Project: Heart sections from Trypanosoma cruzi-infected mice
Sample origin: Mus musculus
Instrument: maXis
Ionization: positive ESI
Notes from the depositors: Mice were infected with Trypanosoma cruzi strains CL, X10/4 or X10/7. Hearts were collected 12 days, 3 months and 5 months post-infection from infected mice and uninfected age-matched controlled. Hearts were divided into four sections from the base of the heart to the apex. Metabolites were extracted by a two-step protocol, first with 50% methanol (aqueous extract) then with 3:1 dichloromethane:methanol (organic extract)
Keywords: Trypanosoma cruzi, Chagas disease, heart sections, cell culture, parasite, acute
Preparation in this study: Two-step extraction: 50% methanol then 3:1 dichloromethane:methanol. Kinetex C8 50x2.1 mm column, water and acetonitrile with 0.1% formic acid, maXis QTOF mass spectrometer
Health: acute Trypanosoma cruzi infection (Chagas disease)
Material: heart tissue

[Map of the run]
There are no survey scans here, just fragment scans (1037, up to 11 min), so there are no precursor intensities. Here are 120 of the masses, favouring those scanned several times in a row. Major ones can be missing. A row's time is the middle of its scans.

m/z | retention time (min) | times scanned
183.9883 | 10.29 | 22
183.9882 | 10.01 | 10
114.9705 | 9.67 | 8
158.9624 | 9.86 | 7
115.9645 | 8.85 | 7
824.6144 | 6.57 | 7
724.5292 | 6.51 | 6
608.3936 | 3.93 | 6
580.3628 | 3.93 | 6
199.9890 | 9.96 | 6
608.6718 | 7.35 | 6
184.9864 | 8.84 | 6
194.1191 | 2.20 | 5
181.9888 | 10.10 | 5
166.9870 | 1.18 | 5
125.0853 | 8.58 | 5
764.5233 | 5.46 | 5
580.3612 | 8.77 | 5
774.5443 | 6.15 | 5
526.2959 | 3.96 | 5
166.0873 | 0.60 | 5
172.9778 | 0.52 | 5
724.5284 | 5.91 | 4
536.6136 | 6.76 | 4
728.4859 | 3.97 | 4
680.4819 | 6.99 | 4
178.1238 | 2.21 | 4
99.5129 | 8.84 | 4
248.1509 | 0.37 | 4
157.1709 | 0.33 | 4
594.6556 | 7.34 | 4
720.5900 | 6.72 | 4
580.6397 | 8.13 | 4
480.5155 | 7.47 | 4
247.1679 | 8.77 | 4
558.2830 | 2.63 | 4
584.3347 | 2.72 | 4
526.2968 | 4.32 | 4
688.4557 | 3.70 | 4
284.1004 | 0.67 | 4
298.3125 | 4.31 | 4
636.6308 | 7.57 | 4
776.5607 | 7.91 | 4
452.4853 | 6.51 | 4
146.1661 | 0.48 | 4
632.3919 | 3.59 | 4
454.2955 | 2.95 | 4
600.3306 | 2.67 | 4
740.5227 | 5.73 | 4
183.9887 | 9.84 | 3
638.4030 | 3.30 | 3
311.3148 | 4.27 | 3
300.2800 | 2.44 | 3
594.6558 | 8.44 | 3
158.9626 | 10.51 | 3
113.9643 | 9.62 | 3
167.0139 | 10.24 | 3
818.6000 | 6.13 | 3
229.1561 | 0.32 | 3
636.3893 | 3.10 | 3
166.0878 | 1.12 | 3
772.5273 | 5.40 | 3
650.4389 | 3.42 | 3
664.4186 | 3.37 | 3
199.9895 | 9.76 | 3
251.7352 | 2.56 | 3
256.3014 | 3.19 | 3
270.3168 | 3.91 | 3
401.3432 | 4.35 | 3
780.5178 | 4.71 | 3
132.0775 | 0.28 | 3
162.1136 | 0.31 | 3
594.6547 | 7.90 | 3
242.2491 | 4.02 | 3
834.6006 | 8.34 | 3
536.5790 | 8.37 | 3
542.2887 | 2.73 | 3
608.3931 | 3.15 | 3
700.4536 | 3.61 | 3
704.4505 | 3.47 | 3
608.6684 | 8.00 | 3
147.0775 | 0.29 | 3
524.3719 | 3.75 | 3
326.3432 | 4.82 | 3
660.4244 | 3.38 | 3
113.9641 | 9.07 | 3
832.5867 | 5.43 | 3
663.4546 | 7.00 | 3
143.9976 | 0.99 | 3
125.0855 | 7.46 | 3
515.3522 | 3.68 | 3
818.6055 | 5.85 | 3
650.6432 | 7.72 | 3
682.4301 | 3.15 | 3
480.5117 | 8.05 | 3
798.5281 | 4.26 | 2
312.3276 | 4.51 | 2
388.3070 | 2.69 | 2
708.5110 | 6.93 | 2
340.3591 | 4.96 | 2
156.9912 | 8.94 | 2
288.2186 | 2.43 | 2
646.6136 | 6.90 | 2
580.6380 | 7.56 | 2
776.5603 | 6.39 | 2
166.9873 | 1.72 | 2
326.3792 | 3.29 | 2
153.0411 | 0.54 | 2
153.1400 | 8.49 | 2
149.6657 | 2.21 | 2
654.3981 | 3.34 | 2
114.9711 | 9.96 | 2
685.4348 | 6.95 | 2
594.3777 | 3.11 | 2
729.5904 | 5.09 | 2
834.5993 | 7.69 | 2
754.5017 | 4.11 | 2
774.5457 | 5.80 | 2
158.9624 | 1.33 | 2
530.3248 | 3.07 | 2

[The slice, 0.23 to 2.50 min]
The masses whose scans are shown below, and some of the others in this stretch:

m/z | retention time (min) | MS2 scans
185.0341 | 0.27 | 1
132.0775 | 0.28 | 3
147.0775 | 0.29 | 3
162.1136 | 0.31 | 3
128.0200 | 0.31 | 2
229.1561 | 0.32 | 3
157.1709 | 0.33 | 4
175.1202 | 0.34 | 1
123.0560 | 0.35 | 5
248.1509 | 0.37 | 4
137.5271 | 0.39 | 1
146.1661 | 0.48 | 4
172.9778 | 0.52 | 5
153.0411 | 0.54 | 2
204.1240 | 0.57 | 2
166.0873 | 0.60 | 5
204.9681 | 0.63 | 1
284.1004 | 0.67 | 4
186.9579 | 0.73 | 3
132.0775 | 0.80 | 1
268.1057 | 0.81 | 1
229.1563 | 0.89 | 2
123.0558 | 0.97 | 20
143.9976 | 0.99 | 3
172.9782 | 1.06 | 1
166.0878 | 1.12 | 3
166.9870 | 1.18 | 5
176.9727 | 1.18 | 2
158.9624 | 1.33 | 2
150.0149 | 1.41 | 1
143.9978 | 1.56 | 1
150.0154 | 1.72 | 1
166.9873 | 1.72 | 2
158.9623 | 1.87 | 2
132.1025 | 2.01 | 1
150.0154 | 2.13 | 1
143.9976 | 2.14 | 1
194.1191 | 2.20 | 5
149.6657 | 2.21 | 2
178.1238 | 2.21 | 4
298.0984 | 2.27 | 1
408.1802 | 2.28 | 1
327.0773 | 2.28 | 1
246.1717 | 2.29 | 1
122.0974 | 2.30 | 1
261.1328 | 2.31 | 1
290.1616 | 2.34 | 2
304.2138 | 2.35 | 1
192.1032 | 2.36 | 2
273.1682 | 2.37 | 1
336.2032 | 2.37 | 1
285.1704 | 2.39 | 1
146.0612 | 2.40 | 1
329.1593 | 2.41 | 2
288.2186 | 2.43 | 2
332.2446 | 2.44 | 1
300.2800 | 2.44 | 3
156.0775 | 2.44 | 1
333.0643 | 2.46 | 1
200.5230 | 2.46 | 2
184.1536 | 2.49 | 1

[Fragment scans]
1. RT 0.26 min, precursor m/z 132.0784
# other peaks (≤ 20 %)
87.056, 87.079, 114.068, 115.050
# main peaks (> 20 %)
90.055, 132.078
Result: Low-mass fragments fit 90.055 C3H8NO2+, 87.056 C3H7N2O+.

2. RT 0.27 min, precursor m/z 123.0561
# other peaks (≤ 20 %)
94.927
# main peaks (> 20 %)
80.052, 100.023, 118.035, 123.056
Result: The ion is C6H7N2O+. This scan alone may not settle the call.

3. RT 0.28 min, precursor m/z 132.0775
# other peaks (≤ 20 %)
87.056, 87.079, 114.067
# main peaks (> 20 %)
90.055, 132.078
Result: Likely Creatine, CN(CC(=O)O)C(=N)N (C4H9N3O2, [M+H]+).
Chance of each structure for C4H9N3O2 [M+H]+: Creatine, CN(CC(=O)O)C(=N)N: 0.86; other: 0.14
Peaks: 87.056 = C3H7N2O+; 90.055 = C3H8NO2+; 114.067 = C4H8N3O+; 132.078 = C4H10N3O2+ (precursor)

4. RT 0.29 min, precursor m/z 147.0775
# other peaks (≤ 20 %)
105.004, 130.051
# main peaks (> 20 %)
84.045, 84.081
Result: Likely Glutamine, NC(=O)CCC(N)C(=O)O (C5H10N2O3, [M+H]+). Likely class: Carboxylic acids and derivatives.
Chance of each structure for C5H10N2O3 [M+H]+: Glutamine, NC(=O)CCC(N)C(=O)O: 0.87; other: 0.13
Peaks: 84.045 = C4H6NO+; 130.051 = C5H8NO3+

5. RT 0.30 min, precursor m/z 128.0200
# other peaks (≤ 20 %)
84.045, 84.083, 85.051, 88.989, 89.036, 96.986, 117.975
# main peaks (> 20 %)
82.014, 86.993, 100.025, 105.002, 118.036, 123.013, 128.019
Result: Probably not a sample metabolite as such: magnesium adduct ion, MgC3H6NO3+.

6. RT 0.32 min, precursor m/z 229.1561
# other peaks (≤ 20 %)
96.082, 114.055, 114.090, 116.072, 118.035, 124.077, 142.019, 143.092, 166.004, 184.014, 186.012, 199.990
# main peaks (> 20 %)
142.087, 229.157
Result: Likely formula C11H20N2O3 ([M+H]+, ion C11H21N2O3+). This scan alone may not settle the call.
Peaks: 96.082 = C6H10N+; 114.055 = C5H8NO2+; 116.072 = C5H10NO2+; 124.077 = C7H10NO+; 142.087 = C7H12NO2+; 229.157 = C11H21N2O3+ (precursor)

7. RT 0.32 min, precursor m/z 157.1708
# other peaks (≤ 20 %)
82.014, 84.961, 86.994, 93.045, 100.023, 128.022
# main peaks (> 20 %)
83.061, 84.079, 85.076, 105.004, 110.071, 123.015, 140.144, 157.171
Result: Ion formula probably C9H21N2+. This scan alone may not settle the call.

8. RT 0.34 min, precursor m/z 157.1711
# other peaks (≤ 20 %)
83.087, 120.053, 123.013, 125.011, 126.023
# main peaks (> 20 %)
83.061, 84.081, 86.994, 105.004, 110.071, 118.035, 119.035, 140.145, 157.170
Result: Ion formula probably C9H21N2+.

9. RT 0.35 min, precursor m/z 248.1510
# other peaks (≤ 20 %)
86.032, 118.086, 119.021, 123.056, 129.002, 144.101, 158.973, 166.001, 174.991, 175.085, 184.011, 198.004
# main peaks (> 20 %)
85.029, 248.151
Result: A weak lead: CAR 4:0;O, C11H21NO5, [M+H]+. This scan alone may not settle the call.
Peaks: 85.029 = C4H5O2+; 118.086 = C5H12NO2+; 248.151 = C11H22NO5+ (precursor)

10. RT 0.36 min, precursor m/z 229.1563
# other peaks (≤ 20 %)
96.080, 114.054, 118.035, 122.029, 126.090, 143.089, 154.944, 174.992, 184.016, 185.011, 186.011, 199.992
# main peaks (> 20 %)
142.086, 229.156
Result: Tentatively Tmap, CC(C(=O)N1CCCC1C(=O)[O-])[N+](C)(C)C (C11H21N2O3, [M]+). This scan alone may not settle the call.
Chance of each structure for C11H20N2O3 [M]+: Tmap, CC(C(=O)N1CCCC1C(=O)[O-])[N+](C)(C)C: 0.62; other: 0.38
Peaks: 96.080 = C6H10N+; 114.054 = C5H8NO2+; 142.086 = C7H12NO2+; 229.156 = C11H21N2O3+ (precursor)

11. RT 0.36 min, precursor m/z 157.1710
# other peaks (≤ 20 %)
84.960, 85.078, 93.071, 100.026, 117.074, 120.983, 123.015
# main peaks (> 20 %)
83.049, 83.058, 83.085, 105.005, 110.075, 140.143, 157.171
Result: Ion formula probably C9H21N2+. This scan alone may not settle the call. Much of the strong signal is not assigned to this ion.

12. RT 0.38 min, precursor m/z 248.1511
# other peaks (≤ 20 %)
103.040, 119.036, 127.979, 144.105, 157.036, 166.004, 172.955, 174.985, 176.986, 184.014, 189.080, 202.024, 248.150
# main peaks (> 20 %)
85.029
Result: Ion formula probably C11H22NO5+.
Peaks: 85.029 = C4H5O2+; 103.040 = C4H7O3+; 248.150 = C11H22NO5+ (precursor)

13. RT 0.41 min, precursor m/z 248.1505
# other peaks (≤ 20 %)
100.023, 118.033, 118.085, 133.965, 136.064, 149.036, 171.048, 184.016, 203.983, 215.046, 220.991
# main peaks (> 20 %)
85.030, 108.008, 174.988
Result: A weak lead: CAR 4:0;O, C11H21NO5, [M+H]+. Much of the strong signal is not assigned to this ion.

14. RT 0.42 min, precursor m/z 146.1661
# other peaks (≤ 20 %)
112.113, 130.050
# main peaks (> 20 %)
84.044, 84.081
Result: The ion is C7H20N3+. This scan alone may not settle the call. Much of the strong signal is not assigned to this ion.

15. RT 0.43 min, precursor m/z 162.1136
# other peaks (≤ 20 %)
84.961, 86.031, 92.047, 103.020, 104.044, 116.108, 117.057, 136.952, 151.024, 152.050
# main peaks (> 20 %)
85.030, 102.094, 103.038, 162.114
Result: The ion is C7H16NO3+.

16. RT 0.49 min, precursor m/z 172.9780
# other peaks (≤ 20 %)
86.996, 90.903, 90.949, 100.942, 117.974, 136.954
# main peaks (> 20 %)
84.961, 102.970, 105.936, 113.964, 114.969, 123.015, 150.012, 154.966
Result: No annotation.

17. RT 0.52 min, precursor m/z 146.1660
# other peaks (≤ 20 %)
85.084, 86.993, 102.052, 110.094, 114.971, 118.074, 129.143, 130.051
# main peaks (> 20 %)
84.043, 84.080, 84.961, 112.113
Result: The ion is C7H20N3+. This scan alone may not settle the call. Much of the strong signal is not assigned to this ion.

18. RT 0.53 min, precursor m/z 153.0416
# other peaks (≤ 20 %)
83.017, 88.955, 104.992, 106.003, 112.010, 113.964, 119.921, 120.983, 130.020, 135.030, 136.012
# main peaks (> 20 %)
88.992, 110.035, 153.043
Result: Precursor loses H2O to 135.030, HNCO to 110.035.

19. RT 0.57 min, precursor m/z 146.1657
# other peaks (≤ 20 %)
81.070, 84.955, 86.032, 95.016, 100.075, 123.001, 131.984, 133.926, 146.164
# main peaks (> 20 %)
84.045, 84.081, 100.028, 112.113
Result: The ion is C7H20N3+. This scan alone may not settle the call. Much of the strong signal is not assigned to this ion.

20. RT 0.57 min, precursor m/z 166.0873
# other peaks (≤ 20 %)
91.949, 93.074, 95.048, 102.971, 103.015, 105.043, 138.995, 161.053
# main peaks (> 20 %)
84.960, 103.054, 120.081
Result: Tentatively Phenylalanine, NC(Cc1ccccc1)C(=O)O (C9H11NO2, [M+H]+). This scan alone may not settle the call.
Chance of each structure for C9H11NO2 [M+H]+: Phenylalanine, NC(Cc1ccccc1)C(=O)O: 0.66; other: 0.34
Peaks: 103.054 = C8H7+; 120.081 = C8H10N+

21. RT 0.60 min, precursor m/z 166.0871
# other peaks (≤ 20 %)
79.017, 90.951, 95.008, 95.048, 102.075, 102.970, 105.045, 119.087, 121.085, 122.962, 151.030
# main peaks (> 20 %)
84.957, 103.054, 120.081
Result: Likely Phenylalanine, NC(Cc1ccccc1)C(=O)O (C9H11NO2, [M+H]+). This scan alone may not settle the call.
Chance of each structure for C9H11NO2 [M+H]+: Phenylalanine, NC(Cc1ccccc1)C(=O)O: 0.83; other: 0.17
Peaks: 95.048 = C6H7O+; 103.054 = C8H7+; 120.081 = C8H10N+ phenylalanine immonium

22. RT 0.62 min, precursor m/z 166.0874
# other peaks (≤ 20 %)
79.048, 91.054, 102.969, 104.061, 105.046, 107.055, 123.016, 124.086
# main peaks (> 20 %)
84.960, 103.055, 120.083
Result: Precursor loses CH2O2 to 120.083. Low-mass fragments fit 103.055 C8H7+, 91.054 C7H7+.

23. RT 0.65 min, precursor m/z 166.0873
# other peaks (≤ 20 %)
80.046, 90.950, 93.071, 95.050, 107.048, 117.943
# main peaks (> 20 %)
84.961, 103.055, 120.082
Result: Likely Phenylalanine, NC(Cc1ccccc1)C(=O)O (C9H11NO2, [M+H]+). This scan alone may not settle the call.
Chance of each structure for C9H11NO2 [M+H]+: Phenylalanine, NC(Cc1ccccc1)C(=O)O: 0.70; other: 0.30
Peaks: 93.071 = C7H9+ (*Cc1ccccc1); 95.050 = C6H7O+; 103.055 = C8H7+; 120.082 = C8H10N+ phenylalanine immonium

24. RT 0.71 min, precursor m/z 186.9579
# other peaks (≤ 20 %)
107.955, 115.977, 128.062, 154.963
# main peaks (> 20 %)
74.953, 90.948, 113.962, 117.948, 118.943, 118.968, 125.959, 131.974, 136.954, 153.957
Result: Likely inorganic or metal-containing ion. This scan alone may not settle the call.

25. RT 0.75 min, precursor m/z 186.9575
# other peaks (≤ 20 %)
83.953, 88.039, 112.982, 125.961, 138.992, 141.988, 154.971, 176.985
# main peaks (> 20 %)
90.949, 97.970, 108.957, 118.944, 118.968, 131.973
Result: Likely inorganic or metal-containing ion. This scan alone may not settle the call.

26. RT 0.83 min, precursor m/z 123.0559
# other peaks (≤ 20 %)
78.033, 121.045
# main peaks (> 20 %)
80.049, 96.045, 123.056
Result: Likely Nicotinamide, NC(=O)c1cccnc1 (C6H6N2O, [M+H]+).
Chance of each structure for C6H6N2O [M+H]+: Nicotinamide, NC(=O)c1cccnc1: 0.89; other: 0.11
Peaks: 78.033 = C5H4N+; 80.049 = C5H6N+; 96.045 = C5H6NO+; 123.056 = C6H7N2O+ (precursor)

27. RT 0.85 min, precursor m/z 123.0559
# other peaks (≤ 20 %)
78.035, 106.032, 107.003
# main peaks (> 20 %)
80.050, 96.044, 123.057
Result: Likely Nicotinamide, NC(=O)c1cccnc1 (C6H6N2O, [M+H]+). This scan alone may not settle the call.
Chance of each structure for C6H6N2O [M+H]+: Nicotinamide, NC(=O)c1cccnc1: 0.81; other: 0.19
Peaks: 78.035 = C5H4N+; 80.050 = C5H6N+; 96.044 = C5H6NO+; 123.057 = C6H7N2O+ (precursor)

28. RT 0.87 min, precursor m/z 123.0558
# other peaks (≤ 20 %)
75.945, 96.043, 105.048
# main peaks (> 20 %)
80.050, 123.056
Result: Tentatively Nicotinamide, NC(=O)c1cccnc1 or a related isomer (C6H6N2O, [M+H]+).
Chance of each structure for C6H6N2O [M+H]+: Nicotinamide, NC(=O)c1cccnc1: 0.48; Isonicotinamide, NC(=O)c1ccncc1: 0.21; other: 0.31
Peaks: 80.050 = C5H6N+; 123.056 = C6H7N2O+ (precursor)

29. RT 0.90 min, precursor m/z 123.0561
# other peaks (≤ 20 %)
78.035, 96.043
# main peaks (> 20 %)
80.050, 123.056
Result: Likely Nicotinamide, NC(=O)c1cccnc1 (C6H6N2O, [M+H]+). This scan alone may not settle the call.
Chance of each structure for C6H6N2O [M+H]+: Nicotinamide, NC(=O)c1cccnc1: 0.78; other: 0.22
Peaks: 78.035 = C5H4N+; 80.050 = C5H6N+; 123.056 = C6H7N2O+ (precursor)

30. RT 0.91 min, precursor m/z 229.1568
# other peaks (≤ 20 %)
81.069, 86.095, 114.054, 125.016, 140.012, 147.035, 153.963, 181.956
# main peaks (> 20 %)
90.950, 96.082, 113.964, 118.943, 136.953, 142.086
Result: The ion is C11H21N2O3+. This scan alone may not settle the call. Much of the strong signal is not assigned to this ion.

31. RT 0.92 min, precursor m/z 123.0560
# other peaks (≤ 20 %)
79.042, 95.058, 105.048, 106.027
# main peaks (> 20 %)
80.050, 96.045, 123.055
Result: Likely Nicotinamide, NC(=O)c1cccnc1 (C6H6N2O, [M+H]+).
Chance of each structure for C6H6N2O [M+H]+: Nicotinamide, NC(=O)c1cccnc1: 0.89; other: 0.11
Peaks: 80.050 = C5H6N+; 96.045 = C5H6NO+; 123.055 = C6H7N2O+ (precursor)

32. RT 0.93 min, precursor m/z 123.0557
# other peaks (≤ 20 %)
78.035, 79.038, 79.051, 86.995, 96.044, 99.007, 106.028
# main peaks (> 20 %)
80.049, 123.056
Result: Likely Nicotinamide, NC(=O)c1cccnc1 (C6H6N2O, [M+H]+).
Chance of each structure for C6H6N2O [M+H]+: Nicotinamide, NC(=O)c1cccnc1: 0.89; other: 0.11
Peaks: 78.035 = C5H4N+; 80.049 = C5H6N+; 96.044 = C5H6NO+; 106.028 = C6H4NO+; 123.056 = C6H7N2O+ (precursor)

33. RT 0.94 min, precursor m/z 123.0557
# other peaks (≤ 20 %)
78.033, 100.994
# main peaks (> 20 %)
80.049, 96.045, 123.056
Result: Likely Nicotinamide, NC(=O)c1cccnc1 (C6H6N2O, [M+H]+). Likely class: Pyridines and derivatives.
Chance of each structure for C6H6N2O [M+H]+: Nicotinamide, NC(=O)c1cccnc1: 0.90; other: 0.10
Peaks: 80.049 = C5H6N+; 96.045 = C5H6NO+; 123.056 = C6H7N2O+ (precursor)

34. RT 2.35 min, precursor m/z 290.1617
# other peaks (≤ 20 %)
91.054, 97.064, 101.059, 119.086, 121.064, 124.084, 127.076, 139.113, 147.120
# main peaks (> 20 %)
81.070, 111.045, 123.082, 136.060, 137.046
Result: Ion formula probably C13H24NO6+. This scan alone may not settle the call.
Peaks: 81.070 = C6H9+; 91.054 = C7H7+; 97.064 = C6H9O+; 111.045 = C6H7O2+; 119.086 = C9H11+; 121.064 = C8H9O+; 127.076 = C7H11O2+; 136.060 = C4H10NO4+; 137.046 = C4H9O5+; 139.113 = C9H15O+

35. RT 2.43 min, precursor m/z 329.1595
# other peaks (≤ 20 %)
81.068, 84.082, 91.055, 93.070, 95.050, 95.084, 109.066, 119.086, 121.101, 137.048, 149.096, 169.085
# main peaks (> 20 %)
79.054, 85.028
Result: Likely formula C16H24O7 ([M+H]+, ion C16H25O7+).
Chance of each structure for C16H24O7 [M+H]+: CC1=CC(=O)C(=C(C)COC2OC(CO)C(O)C(O)C2O)CC1: 0.14; Patriridoside G, C=C1COC2(COC3OC(CO)C(O)C(O)C3O)C(C)=CCC12: 0.04; other: 0.82
Peaks: 79.054 = C6H7+; 85.028 = C4H5O2+; 91.055 = C7H7+; 93.070 = C7H9+; 95.050 = C6H7O+; 109.066 = C7H9O+; 119.086 = C9H11+; 121.101 = C9H13+; 149.096 = C10H13O+; 169.085 = C9H13O3+

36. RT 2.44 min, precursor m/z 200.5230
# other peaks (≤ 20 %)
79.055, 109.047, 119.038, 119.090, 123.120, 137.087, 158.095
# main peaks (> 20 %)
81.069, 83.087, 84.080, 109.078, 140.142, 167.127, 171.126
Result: Unknown.

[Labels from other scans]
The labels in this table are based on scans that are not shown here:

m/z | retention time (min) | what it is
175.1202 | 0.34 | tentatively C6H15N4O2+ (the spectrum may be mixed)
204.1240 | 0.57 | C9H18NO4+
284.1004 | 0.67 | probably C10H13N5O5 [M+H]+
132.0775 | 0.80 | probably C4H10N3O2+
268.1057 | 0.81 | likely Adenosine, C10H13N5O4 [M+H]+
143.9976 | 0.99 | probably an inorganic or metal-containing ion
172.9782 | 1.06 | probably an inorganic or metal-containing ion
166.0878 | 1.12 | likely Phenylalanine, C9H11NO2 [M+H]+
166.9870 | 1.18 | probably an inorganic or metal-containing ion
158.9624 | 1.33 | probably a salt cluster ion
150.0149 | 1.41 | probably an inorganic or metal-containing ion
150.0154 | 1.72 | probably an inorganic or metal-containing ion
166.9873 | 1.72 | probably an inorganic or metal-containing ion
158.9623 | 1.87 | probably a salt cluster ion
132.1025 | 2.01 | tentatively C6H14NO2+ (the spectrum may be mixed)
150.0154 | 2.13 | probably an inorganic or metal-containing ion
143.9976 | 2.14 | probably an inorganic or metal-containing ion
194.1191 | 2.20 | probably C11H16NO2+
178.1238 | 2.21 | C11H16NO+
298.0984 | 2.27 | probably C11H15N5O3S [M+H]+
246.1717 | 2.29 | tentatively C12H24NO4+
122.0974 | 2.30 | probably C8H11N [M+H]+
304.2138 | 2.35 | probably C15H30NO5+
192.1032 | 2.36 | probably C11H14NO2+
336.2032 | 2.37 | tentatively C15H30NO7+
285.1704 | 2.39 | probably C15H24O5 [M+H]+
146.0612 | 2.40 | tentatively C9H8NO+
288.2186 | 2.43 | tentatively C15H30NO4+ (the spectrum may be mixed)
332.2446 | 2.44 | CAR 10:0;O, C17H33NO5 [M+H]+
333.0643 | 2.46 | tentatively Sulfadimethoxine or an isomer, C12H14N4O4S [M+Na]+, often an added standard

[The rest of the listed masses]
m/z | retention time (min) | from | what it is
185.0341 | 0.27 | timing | probably [M+K]+ of the molecule that gives 147.0775 (likely Glutamine)
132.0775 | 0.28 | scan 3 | likely Creatine, C4H9N3O2 [M+H]+
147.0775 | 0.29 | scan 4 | likely Glutamine, C5H10N2O3 [M+H]+
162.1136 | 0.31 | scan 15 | probably C7H16NO3+
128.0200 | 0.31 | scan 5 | probably a magnesium adduct ion
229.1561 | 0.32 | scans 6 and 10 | tentatively Tmap, C11H21N2O3 [M]+
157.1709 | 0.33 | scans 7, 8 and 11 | tentatively C9H21N2+
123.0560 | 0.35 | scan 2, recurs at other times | probably C6H7N2O+ (perhaps background, or a peak's tail)
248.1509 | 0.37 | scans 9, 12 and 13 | tentatively CAR 4:0;O, C11H21NO5 [M+H]+
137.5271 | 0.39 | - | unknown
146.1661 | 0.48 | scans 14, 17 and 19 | probably C7H20N3+ (the spectrum may be mixed)
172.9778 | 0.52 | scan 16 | unknown
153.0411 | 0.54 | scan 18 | unknown
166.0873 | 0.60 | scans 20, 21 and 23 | likely Phenylalanine, C9H11NO2 [M+H]+
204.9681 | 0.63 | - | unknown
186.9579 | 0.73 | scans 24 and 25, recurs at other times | probably an inorganic or metal-containing ion (perhaps background, or a peak's tail)
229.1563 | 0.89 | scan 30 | probably C11H21N2O3+ (the spectrum may be mixed)
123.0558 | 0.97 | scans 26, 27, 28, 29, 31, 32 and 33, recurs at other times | likely Nicotinamide, C6H6N2O [M+H]+ (perhaps background, or a peak's tail)
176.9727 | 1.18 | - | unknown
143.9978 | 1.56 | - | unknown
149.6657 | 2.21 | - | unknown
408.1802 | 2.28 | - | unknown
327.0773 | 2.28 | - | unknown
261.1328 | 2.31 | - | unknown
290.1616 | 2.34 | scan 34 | tentatively C13H24NO6+
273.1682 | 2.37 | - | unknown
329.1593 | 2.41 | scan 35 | probably C16H24O7 [M+H]+
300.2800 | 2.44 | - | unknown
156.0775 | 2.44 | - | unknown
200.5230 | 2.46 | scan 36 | unknown
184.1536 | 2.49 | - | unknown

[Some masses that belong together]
- At 0.29 min, 2 masses probably come from one molecule, likely Glutamine (C5H10N2O3): 147.0775 [M+H]+ and 185.0341 [M+K]+.